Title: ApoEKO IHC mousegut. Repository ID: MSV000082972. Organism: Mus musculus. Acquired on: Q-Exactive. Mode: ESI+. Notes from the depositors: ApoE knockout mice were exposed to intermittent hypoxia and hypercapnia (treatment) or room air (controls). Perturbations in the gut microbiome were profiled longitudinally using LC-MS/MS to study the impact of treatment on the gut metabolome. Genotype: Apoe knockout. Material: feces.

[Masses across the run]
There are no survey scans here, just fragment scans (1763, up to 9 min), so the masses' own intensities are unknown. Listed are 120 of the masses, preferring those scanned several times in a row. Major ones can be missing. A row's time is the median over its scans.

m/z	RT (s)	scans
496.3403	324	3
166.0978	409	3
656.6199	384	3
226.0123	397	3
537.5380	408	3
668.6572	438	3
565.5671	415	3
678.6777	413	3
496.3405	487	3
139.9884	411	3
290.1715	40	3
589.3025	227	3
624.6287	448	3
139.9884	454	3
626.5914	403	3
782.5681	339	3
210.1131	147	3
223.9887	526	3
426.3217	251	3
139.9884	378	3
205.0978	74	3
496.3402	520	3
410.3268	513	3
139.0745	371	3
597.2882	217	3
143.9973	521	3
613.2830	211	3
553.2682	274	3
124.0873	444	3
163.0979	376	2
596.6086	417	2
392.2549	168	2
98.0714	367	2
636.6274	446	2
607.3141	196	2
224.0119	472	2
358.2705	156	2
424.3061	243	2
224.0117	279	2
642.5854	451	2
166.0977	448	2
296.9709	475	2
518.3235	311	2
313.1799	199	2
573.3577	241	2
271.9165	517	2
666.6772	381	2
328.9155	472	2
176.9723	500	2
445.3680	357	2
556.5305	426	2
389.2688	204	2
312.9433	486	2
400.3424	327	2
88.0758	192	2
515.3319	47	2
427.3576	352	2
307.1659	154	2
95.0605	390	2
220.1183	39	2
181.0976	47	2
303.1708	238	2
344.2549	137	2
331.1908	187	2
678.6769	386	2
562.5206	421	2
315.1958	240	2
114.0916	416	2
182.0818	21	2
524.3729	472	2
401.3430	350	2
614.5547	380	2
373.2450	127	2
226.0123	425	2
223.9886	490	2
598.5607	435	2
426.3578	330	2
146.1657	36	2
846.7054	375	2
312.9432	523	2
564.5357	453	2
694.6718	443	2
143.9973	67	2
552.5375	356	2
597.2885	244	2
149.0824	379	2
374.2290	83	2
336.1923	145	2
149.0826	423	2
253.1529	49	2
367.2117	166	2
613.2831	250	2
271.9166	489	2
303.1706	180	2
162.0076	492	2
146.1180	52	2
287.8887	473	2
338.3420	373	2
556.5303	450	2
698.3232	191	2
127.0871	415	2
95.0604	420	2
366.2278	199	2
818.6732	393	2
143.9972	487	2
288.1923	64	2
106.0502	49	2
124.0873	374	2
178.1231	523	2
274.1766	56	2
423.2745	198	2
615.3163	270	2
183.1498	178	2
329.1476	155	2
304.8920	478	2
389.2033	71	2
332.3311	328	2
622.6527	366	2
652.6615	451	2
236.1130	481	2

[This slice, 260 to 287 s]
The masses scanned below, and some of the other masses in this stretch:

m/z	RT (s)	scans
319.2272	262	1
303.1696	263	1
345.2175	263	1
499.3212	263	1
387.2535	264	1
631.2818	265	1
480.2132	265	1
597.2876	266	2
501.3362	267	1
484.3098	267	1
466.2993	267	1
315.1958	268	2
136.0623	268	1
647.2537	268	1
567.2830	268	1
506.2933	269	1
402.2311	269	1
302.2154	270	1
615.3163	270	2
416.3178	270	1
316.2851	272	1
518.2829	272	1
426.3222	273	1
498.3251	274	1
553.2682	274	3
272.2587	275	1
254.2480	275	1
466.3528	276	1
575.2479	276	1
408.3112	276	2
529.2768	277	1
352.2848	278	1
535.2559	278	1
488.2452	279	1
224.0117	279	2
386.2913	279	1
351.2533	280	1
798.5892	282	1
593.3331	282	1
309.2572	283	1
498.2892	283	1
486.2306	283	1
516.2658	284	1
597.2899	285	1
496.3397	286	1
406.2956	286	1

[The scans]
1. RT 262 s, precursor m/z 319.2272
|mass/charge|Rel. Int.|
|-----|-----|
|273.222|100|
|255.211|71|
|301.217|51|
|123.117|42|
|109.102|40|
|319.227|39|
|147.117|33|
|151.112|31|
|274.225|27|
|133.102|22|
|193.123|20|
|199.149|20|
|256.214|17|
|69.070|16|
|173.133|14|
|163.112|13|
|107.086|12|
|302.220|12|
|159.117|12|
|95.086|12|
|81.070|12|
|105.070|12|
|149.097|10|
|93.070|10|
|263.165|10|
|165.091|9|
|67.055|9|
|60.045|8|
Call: Ion formula C20H31O3+; adduct and structure open. Class: Prenol lipids.
Fragment ions: 67.055: C5H7+ | 69.070: C5H9+ | 81.070: C6H9+ | 93.070: C7H9+ | 95.086: C7H11+ | 105.070: C8H9+ | 107.086: C8H11+ | 109.102: C8H13+ | 123.117: C9H15+ | 133.102: C10H13+ | 147.117: C11H15+ | 149.097: C10H13O+ | 151.112: C10H15O+ | 159.117: C12H15+ | 163.112: C11H15O+ | 165.091: C10H13O2+ | 173.133: C13H17+ | 193.123: C12H17O2+ | 199.149: C15H19+ | 255.211: C19H27+ | 263.165: C16H23O3+ | 273.222: C19H29O+ | 301.217: C20H29O2+ | 319.227: C20H31O3+ (precursor)

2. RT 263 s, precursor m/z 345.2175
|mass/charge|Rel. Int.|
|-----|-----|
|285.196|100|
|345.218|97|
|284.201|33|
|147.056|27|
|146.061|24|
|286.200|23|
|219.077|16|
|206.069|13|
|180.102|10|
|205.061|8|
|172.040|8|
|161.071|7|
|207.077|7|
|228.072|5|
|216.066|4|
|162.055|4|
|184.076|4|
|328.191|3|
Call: Likely formula C20H28N2O3 ([M+H]+, ion C20H29N2O3+).
Fragment ions: 146.061: C9H8NO+ | 147.056: C8H7N2O+ | 161.071: C9H9N2O+ | 162.055: C9H8NO2+ | 172.040: C10H6NO2+ | 180.102: C10H14NO2+ | 205.061: C10H9N2O3+ | 206.069: C10H10N2O3+• | 207.077: C10H11N2O3+ | 216.066: C12H10NO3+ | 219.077: C11H11N2O3+ | 284.201: C19H26NO+ | 285.196: C18H25N2O+ | 345.218: C20H29N2O3+ (precursor)

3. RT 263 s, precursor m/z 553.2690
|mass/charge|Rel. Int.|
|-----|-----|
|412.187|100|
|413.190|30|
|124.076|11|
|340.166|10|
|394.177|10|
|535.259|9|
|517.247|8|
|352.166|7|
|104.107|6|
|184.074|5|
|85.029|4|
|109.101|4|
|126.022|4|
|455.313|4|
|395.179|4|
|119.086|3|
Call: Small ions: 124.076 C7H10NO+, 104.107 C5H14NO+.

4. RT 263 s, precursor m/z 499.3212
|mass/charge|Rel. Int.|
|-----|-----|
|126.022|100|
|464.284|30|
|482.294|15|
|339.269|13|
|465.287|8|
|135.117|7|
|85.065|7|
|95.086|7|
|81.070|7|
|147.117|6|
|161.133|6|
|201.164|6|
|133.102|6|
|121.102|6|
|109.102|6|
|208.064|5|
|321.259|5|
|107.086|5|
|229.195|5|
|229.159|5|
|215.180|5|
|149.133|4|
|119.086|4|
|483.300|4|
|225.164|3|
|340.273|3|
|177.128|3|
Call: Best ion formula, uncertain: C26H47N2O5S+.
Candidates, with the chance of each: CC(CCC(=O)NCCS(=O)(=O)O)C1CCC2C3CC=C4CC(O)CCC4(C)C3CCC12C as [M+NH4]+ (9%) | CC(CCC(=O)NCCS(=O)(=O)O)C1CCC2C3C(O)CC4CC=CCC4(C)C3CCC12C as [M+NH4]+ (in silico) (3%) | CC(CCC(=O)NCCS(=O)(=O)O)C1CCC2C3C(O)CC4CC(N)CCC4(C)C3CCC12C as [M+H]+ (3%) | other (85%)
Fragment ions: 81.070: C6H9+ | 85.065: C5H9O+ | 95.086: C7H11+ | 107.086: C8H11+ | 109.102: C8H13+ | 121.102: C9H13+ | 126.022: C2H8NO3S+ | 133.102: C10H13+ | 135.117: C10H15+ | 147.117: C11H15+ | 149.133: C11H17+ | 161.133: C12H17+ | 201.164: C15H21+ | 208.064: C7H14NO4S+ | 215.180: C16H23+ | 229.159: C16H21O+ | 229.195: C17H25+ | 339.269: C24H35O+ | 464.284: C26H42NO4S+ | 482.294: C26H44NO5S+

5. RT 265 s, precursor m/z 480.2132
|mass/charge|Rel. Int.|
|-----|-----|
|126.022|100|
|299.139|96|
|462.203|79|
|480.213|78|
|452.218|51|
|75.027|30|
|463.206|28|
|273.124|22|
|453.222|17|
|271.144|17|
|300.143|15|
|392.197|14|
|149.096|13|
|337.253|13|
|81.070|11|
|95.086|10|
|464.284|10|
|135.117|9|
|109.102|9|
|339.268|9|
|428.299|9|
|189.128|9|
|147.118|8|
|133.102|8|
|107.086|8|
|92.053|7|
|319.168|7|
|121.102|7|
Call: Best ion formula, uncertain: C26H30N3O6+.
Candidates for C26H29N3O6 [M+H]+, with the chance of each: C=CC1=C(C)C(=Cc2[nH]c(Cc3[nH]c(C=O)c(C)c3CCC(=O)O)c(CCC(=O)O)c2C)NC1=O (5%) | C=CC1=C(C)C(=O)NC1=Cc1[nH]c(Cc2[nH]c(C=O)c(C)c2CCC(=O)O)c(CCC(=O)O)c1C (5%) | other (90%)
Fragment ions: 81.070: C6H9+ | 95.086: C7H11+ | 107.086: C8H11+ | 109.102: C8H13+ | 121.102: C9H13+ | 133.102: C10H13+ | 135.117: C10H15+ | 147.118: C11H15+ | 149.096: C10H13O+ | 189.128: C13H17O+ | 271.144: C16H19N2O2+ | 273.124: C15H17N2O3+ | 299.139: C17H19N2O3+ | 392.197: C23H26N3O3+ | 452.218: C25H30N3O5+ | 462.203: C26H28N3O5+ | 480.213: C26H30N3O6+ (precursor)

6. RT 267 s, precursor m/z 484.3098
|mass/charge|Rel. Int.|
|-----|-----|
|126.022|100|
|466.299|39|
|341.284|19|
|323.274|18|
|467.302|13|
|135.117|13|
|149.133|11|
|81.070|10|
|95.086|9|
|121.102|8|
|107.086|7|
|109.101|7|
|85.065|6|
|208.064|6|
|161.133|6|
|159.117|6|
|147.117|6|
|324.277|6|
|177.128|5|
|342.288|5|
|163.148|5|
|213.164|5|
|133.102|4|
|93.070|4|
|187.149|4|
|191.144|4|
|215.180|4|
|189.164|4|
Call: Taurolithocholic acid, C26H45NO5S, [M+H]+, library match (level 2). SMILES CC(CCC(=O)NCCS(=O)(=O)O)C1CCC2C3CCC4CC(O)CCC4(C)C3CCC12C.
Fragment ions: 81.070: C6H9+ | 85.065: C5H9O+ | 93.070: C7H9+ | 95.086: C7H11+ | 107.086: C8H11+ | 109.101: C8H13+ | 121.102: C9H13+ | 126.022: C2H8NO3S+ | 133.102: C10H13+ | 135.117: C10H15+ | 147.117: C11H15+ | 149.133: C11H17+ | 159.117: C12H15+ | 161.133: C12H17+ | 163.148: C12H19+ | 177.128: C12H17O+ | 187.149: C14H19+ | 189.164: C14H21+ | 191.144: C13H19O+ | 208.064: C7H14NO4S+ (*C(C)CCC(=O)NCCS(=O)(=O)O) | 213.164: C16H21+ | 215.180: C16H23+ | 323.274: C24H35+ | 341.284: C24H37O+ | 466.299: C26H44NO4S+

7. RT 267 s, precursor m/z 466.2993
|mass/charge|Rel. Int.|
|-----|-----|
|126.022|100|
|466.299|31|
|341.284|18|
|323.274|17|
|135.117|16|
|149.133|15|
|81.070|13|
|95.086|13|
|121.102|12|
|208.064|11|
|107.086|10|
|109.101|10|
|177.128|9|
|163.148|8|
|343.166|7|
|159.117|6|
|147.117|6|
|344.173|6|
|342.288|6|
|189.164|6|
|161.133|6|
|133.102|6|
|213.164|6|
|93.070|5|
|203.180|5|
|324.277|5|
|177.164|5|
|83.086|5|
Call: Elutes with scan 6, and together they fit one molecule, C26H45NO5S, as [M+H]+ there and [M+H-H2O]+ here. The ion is then C26H44NO4S+.
Fragment ions: 81.070: C6H9+ | 83.086: C6H11+ | 93.070: C7H9+ | 95.086: C7H11+ | 107.086: C8H11+ | 109.101: C8H13+ | 121.102: C9H13+ | 126.022: C2H8NO3S+ | 133.102: C10H13+ | 135.117: C10H15+ | 147.117: C11H15+ | 149.133: C11H17+ | 159.117: C12H15+ | 161.133: C12H17+ | 163.148: C12H19+ | 177.128: C12H17O+ | 177.164: C13H21+ | 189.164: C14H21+ | 203.180: C15H23+ | 208.064: C7H14NO4S+ | 213.164: C16H21+ | 323.274: C24H35+ | 341.284: C24H37O+ | 466.299: C26H44NO4S+ (precursor)

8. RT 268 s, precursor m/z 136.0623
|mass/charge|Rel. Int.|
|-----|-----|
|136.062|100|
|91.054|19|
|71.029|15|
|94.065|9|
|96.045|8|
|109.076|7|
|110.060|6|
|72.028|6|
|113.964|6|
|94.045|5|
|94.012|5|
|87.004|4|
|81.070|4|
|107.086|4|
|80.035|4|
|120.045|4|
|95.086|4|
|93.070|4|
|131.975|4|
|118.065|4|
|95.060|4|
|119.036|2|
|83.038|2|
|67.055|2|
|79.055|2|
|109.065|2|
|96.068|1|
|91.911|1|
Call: Best ion formula, uncertain: C5H6N5+.

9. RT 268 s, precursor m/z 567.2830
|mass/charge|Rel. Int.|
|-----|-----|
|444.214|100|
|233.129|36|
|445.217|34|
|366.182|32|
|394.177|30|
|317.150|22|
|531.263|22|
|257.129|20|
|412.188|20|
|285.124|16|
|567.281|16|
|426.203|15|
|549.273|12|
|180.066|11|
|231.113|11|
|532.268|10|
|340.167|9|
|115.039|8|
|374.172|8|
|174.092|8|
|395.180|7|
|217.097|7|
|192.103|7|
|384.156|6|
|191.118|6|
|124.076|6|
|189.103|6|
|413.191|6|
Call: Likely formula C30H38N4O7 ([M+H]+, ion C30H39N4O7+).
Fragment ions: 115.039: C5H7O3+ | 124.076: C7H10NO+ | 174.092: C11H12NO+ | 180.066: C9H10NO3+ | 189.103: C11H13N2O+ | 191.118: C11H15N2O+ | 192.103: C11H14NO2+ | 217.097: C12H13N2O2+ | 231.113: C13H15N2O2+ | 233.129: C13H17N2O2+ | 257.129: C15H17N2O2+ | 285.124: C16H17N2O3+ | 317.150: C17H21N2O4+ | 340.167: C19H22N3O3+ | 366.182: C21H24N3O3+ | 374.172: C19H24N3O5+ | 384.156: C20H22N3O5+ | 394.177: C22H24N3O4+ | 412.188: C22H26N3O5+ | 426.203: C23H28N3O5+ | 444.214: C23H30N3O6+ | 531.263: C30H35N4O5+ | 549.273: C30H37N4O6+ | 567.281: C30H39N4O7+ (precursor)

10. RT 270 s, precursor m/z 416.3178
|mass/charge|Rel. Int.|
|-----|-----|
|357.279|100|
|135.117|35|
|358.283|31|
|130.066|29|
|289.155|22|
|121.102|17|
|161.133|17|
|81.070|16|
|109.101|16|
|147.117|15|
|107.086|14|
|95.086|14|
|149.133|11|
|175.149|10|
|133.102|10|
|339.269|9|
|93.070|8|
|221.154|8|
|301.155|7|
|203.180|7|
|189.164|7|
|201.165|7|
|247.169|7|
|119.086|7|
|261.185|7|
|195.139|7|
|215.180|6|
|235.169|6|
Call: Ion formula C26H42NO3+; adduct and structure open. Class: Steroids and steroid derivatives.
Fragment ions: 81.070: C6H9+ | 93.070: C7H9+ | 95.086: C7H11+ | 107.086: C8H11+ | 109.101: C8H13+ | 119.086: C9H11+ | 121.102: C9H13+ | 130.066: C9H8N+ | 133.102: C10H13+ | 135.117: C10H15+ | 147.117: C11H15+ | 149.133: C11H17+ | 161.133: C12H17+ | 175.149: C13H19+ | 189.164: C14H21+ | 195.139: C12H19O2+ | 201.165: C15H21+ | 203.180: C15H23+ | 215.180: C16H23+ | 221.154: C14H21O2+ | 235.169: C15H23O2+ | 247.169: C16H23O2+ | 261.185: C17H25O2+ | 339.269: C24H35O+ | 357.279: C24H37O2+

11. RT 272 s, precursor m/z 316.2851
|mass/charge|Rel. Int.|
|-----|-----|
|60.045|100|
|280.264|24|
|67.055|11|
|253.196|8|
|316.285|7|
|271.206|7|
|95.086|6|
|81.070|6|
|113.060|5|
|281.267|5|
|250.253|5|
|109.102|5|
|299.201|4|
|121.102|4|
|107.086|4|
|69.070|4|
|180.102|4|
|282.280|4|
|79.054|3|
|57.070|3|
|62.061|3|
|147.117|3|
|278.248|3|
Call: Likely formula C18H37NO3 ([M+H]+, ion C18H38NO3+).
Fragment ions: 60.045: C2H6NO+ | 67.055: C5H7+ | 81.070: C6H9+ | 95.086: C7H11+ | 109.102: C8H13+ | 113.060: C6H9O2+ | 121.102: C9H13+ | 250.253: C17H32N+ | 280.264: C18H34NO+ | 316.285: C18H38NO3+ (precursor)

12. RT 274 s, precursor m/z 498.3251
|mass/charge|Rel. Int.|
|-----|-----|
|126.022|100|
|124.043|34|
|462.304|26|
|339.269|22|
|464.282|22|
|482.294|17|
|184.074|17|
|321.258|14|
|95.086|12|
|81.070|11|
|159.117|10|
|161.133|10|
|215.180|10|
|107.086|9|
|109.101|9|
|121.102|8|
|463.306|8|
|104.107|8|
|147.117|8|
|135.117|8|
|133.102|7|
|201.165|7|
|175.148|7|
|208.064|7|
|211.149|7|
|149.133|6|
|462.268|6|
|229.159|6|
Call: Likely formula C27H47NO5S ([M+H]+, ion C27H48NO5S+). Class: Steroids and steroid derivatives.
Candidates for C27H47NO5S [M+H]+, with the chance of each: CC(CCC(=O)NCCS(C)(=O)=O)C1CCC2C3CCC4CC(O)CCC4(C)C3CC(O)C12C (16%) | CC(CCC(=O)NCCS(=O)(=O)O)C1CCC2C1(C)CCC1C3(C)CCCCC3CC(O)C12C (4%) | CC(CCC(=O)NCCS(C)(=O)=O)C1CCC2C3C(O)CC4CC(O)CCC4(C)C3CCC12C (4%) | CC1CCC2(C)C(C1)CC(O)C1C2CCC2(C)C(C(C)CCC(=O)NCCS(=O)(=O)O)CCC12 (4%) | other (72%)
Fragment ions: 81.070: C6H9+ | 95.086: C7H11+ | 104.107: C5H14NO+ | 107.086: C8H11+ | 109.101: C8H13+ | 121.102: C9H13+ | 124.043: C3H10NO2S+ | 126.022: C2H8NO3S+ | 133.102: C10H13+ | 135.117: C10H15+ | 147.117: C11H15+ | 149.133: C11H17+ | 159.117: C12H15+ | 161.133: C12H17+ | 175.148: C13H19+ | 201.165: C15H21+ | 208.064: C7H14NO4S+ | 211.149: C16H19+ | 215.180: C16H23+ | 229.159: C16H21O+ | 321.258: C24H33+ | 339.269: C24H35O+ | 462.304: C27H44NO3S+ | 464.282: C26H42NO4S+ | 482.294: C26H44NO5S+

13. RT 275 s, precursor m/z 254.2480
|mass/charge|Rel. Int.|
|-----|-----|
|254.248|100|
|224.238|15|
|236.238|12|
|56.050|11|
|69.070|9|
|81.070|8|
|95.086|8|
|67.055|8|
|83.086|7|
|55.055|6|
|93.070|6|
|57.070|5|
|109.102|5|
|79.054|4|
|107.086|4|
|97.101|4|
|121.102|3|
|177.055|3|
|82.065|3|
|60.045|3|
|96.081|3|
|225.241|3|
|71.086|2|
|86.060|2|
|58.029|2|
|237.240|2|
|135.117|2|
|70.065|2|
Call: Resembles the [M+H-H2O]+ spectrum of SPB 18:1;O2 (m/z 282.2791); the precursor differs by -C2H4. (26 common, 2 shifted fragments) Ion formula C16H32NO+. The link is tentative.
Fragment ions: 55.055: C4H7+ | 56.050: C3H6N+ | 57.070: C4H9+ | 58.029: C2H4NO+ | 60.045: C2H6NO+ | 67.055: C5H7+ | 69.070: C5H9+ | 70.065: C4H8N+ | 71.086: C5H11+ | 79.054: C6H7+ | 81.070: C6H9+ | 82.065: C5H8N+ | 83.086: C6H11+ | 86.060: C4H8NO+ | 93.070: C7H9+ | 95.086: C7H11+ | 96.081: C6H10N+ | 97.101: C7H13+ | 107.086: C8H11+ | 109.102: C8H13+ | 121.102: C9H13+ | 224.238: C15H30N+ | 236.238: C16H30N+ | 254.248: C16H32NO+ (precursor)

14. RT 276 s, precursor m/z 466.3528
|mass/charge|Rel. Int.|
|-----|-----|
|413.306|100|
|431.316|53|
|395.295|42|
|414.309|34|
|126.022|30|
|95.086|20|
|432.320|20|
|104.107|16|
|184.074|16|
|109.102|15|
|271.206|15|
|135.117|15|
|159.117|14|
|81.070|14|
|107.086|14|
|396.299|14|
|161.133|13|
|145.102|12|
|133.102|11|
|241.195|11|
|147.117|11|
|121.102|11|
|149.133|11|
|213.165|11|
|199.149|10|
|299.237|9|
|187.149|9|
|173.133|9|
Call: Ion formula C27H48NO5+; adduct and structure open. Class: Steroids and steroid derivatives.
Fragment ions: 81.070: C6H9+ | 95.086: C7H11+ | 107.086: C8H11+ | 109.102: C8H13+ | 121.102: C9H13+ | 133.102: C10H13+ | 135.117: C10H15+ | 145.102: C11H13+ | 147.117: C11H15+ | 149.133: C11H17+ | 159.117: C12H15+ | 161.133: C12H17+ | 173.133: C13H17+ | 187.149: C14H19+ | 199.149: C15H19+ | 213.165: C16H21+ | 241.195: C18H25+ | 395.295: C27H39O2+ | 413.306: C27H41O3+ | 431.316: C27H43O4+

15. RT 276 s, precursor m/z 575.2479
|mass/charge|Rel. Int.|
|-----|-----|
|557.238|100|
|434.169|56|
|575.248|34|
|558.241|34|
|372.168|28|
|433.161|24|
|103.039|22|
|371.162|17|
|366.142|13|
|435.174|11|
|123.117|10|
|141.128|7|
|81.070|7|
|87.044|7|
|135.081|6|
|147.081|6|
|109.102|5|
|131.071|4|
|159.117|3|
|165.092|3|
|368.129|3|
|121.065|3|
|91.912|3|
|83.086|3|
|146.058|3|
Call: Precursor loses H2O to 557.238, C8H13NO5 to 372.168. Small ions: 141.128 C9H17O+, 135.081 C9H11O+, 123.117 C9H15+, 109.102 C8H13+, 103.039 C4H7O3+, 87.044 C4H7O2+, 81.070 C6H9+.

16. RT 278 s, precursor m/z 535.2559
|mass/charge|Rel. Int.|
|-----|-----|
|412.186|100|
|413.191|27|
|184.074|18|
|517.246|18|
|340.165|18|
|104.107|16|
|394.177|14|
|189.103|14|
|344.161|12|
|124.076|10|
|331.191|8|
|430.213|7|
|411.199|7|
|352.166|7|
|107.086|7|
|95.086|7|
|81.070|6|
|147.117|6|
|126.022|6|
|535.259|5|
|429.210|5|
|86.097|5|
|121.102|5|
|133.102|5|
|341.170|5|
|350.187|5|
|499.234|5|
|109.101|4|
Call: Precursor loses H2O to 517.246. Small ions: 147.117 C11H15+, 124.076 C7H10NO+, 107.086 C8H11+, 104.107 C5H14NO+, 95.086 C7H11+, 81.070 C6H9+. Often a marker: 104.107 (choline); isomers are possible.

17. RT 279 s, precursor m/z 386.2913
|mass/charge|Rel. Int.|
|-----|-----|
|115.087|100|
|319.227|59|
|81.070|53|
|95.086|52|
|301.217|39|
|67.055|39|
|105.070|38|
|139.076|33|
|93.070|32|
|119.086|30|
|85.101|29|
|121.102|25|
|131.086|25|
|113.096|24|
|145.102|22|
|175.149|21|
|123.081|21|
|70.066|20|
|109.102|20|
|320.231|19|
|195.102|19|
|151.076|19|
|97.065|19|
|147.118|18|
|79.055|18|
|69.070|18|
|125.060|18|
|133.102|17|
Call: Best ion formula, uncertain: C21H40NO5+.
Fragment ions: 67.055: C5H7+ | 69.070: C5H9+ | 79.055: C6H7+ | 81.070: C6H9+ | 85.101: C6H13+ | 93.070: C7H9+ | 95.086: C7H11+ | 97.065: C6H9O+ | 105.070: C8H9+ | 109.102: C8H13+ | 113.096: C7H13O+ | 119.086: C9H11+ | 121.102: C9H13+ | 123.081: C8H11O+ | 125.060: C7H9O2+ | 131.086: C10H11+ | 133.102: C10H13+ | 139.076: C8H11O2+ | 145.102: C11H13+ | 147.118: C11H15+ | 151.076: C9H11O2+ | 175.149: C13H19+ | 195.102: C11H15O3+ | 301.217: C20H29O2+ | 319.227: C20H31O3+

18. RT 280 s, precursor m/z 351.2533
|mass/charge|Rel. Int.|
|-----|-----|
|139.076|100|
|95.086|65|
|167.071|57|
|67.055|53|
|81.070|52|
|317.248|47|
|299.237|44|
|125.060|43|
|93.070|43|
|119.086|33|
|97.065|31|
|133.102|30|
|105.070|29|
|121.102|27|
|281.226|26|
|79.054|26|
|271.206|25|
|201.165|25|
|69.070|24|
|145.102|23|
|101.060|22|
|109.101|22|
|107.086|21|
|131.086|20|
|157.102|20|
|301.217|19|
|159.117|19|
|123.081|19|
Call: Ion formula C21H35O4+; adduct and structure open.
Fragment ions: 67.055: C5H7+ | 69.070: C5H9+ | 79.054: C6H7+ | 81.070: C6H9+ | 93.070: C7H9+ | 95.086: C7H11+ | 97.065: C6H9O+ | 101.060: C5H9O2+ | 105.070: C8H9+ | 107.086: C8H11+ | 109.101: C8H13+ | 119.086: C9H11+ | 121.102: C9H13+ | 123.081: C8H11O+ | 125.060: C7H9O2+ | 131.086: C10H11+ | 133.102: C10H13+ | 139.076: C8H11O2+ | 145.102: C11H13+ | 157.102: C12H13+ | 159.117: C12H15+ | 167.071: C9H11O3+ | 201.165: C15H21+ | 271.206: C19H27O+ | 301.217: C20H29O2+

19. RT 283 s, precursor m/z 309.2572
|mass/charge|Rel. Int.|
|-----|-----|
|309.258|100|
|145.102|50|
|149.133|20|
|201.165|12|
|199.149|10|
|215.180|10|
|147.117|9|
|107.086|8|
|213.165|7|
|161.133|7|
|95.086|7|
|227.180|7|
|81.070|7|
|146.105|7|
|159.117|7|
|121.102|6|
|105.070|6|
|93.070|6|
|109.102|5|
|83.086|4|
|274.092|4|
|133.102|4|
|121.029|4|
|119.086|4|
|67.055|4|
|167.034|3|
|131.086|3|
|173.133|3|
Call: Ion formula C23H33+; adduct and structure open. May be an in-source fragment.
Fragment ions: 67.055: C5H7+ | 81.070: C6H9+ | 83.086: C6H11+ | 93.070: C7H9+ | 95.086: C7H11+ | 105.070: C8H9+ | 107.086: C8H11+ | 109.102: C8H13+ | 119.086: C9H11+ | 121.102: C9H13+ | 131.086: C10H11+ | 133.102: C10H13+ | 145.102: C11H13+ | 147.117: C11H15+ | 149.133: C11H17+ | 159.117: C12H15+ | 161.133: C12H17+ | 173.133: C13H17+ | 199.149: C15H19+ | 201.165: C15H21+ | 213.165: C16H21+ | 215.180: C16H23+ | 227.180: C17H23+ | 309.258: C23H33+ (precursor)

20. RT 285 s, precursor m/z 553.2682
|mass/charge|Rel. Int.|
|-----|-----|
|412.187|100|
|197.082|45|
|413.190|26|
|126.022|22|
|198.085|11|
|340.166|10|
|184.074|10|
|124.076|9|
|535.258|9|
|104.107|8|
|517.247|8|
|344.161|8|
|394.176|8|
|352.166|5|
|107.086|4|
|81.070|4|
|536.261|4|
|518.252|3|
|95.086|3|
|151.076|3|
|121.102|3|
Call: Formula only (level 4): C27H33FN8O4, [M+H]+.
Fragment ions: 104.107: C5H14NO+ | 107.086: C8H11+ | 340.166: C19H22N3O3+ | 344.161: C18H22N3O4+ | 394.176: C22H24N3O4+ | 412.187: C20H24N6O4+• | 517.247: C27H30FN8O2+ | 535.258: C27H32FN8O3+

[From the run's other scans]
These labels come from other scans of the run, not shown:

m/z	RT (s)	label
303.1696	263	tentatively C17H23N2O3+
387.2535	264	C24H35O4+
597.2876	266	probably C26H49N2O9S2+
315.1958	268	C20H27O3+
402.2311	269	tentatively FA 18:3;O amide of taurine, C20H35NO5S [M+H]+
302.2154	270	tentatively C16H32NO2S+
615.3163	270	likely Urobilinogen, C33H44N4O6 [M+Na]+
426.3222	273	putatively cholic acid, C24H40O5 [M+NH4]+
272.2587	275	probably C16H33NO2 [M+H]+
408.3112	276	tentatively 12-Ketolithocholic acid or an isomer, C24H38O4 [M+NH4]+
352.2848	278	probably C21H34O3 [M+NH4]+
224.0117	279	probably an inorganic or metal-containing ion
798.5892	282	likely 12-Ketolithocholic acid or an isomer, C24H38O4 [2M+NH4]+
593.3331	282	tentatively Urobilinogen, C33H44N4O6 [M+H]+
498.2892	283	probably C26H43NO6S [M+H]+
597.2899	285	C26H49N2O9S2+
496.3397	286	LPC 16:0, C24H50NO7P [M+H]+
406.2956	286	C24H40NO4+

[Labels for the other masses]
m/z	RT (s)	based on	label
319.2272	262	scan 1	C20H31O3+
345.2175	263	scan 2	probably C20H28N2O3 [M+H]+
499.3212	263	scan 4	tentatively C26H47N2O5S+
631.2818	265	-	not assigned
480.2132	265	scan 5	tentatively C26H30N3O6+
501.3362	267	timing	probably [M+NH4]+ of the molecule that gives 484.3098 (putatively Taurolithocholic acid)
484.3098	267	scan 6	putatively Taurolithocholic acid, C26H45NO5S [M+H]+
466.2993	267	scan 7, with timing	probably [M+H-H2O]+ of the molecule that gives 484.3098 (putatively Taurolithocholic acid)
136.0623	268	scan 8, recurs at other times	tentatively C5H6N5+ (perhaps background, or a peak's tail)
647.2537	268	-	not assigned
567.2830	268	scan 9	probably C30H38N4O7 [M+H]+
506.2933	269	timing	probably [M+Na]+ of the molecule that gives 484.3098 (putatively Taurolithocholic acid)
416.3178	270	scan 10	C26H42NO3+
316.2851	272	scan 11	probably C18H37NO3 [M+H]+
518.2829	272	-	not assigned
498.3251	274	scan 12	probably C27H47NO5S [M+H]+
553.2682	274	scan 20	probably C27H33FN8O4 [M+H]+
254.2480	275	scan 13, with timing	probably [M+H-H2O]+ of the molecule that gives 272.2587 (C16H33NO2)
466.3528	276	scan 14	C27H48NO5+
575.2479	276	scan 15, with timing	probably [M+Na]+ of the molecule that gives 553.2682 (C27H33FN8O4)
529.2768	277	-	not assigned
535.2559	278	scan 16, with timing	probably [M+H-H2O]+ of the molecule that gives 553.2682 (C27H33FN8O4)
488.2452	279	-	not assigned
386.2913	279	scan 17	tentatively C21H40NO5+
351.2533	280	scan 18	C21H35O4+
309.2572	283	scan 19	probably C23H33+
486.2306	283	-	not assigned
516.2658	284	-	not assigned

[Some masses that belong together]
- At 267 s, 4 masses probably come from one molecule, putatively Taurolithocholic acid (C26H45NO5S): 484.3098 [M+H]+, 506.2933 [M+Na]+, 501.3362 [M+NH4]+ and 466.2993 [M+H-H2O]+.
- At 274 s, 3 masses probably come from one molecule, C27H33FN8O4: 553.2682 [M+H]+, 575.2479 [M+Na]+ and 535.2559 [M+H-H2O]+.
- At 275 s, 2 masses probably come from one molecule, C16H33NO2: 272.2587 [M+H]+ and 254.2480 [M+H-H2O]+.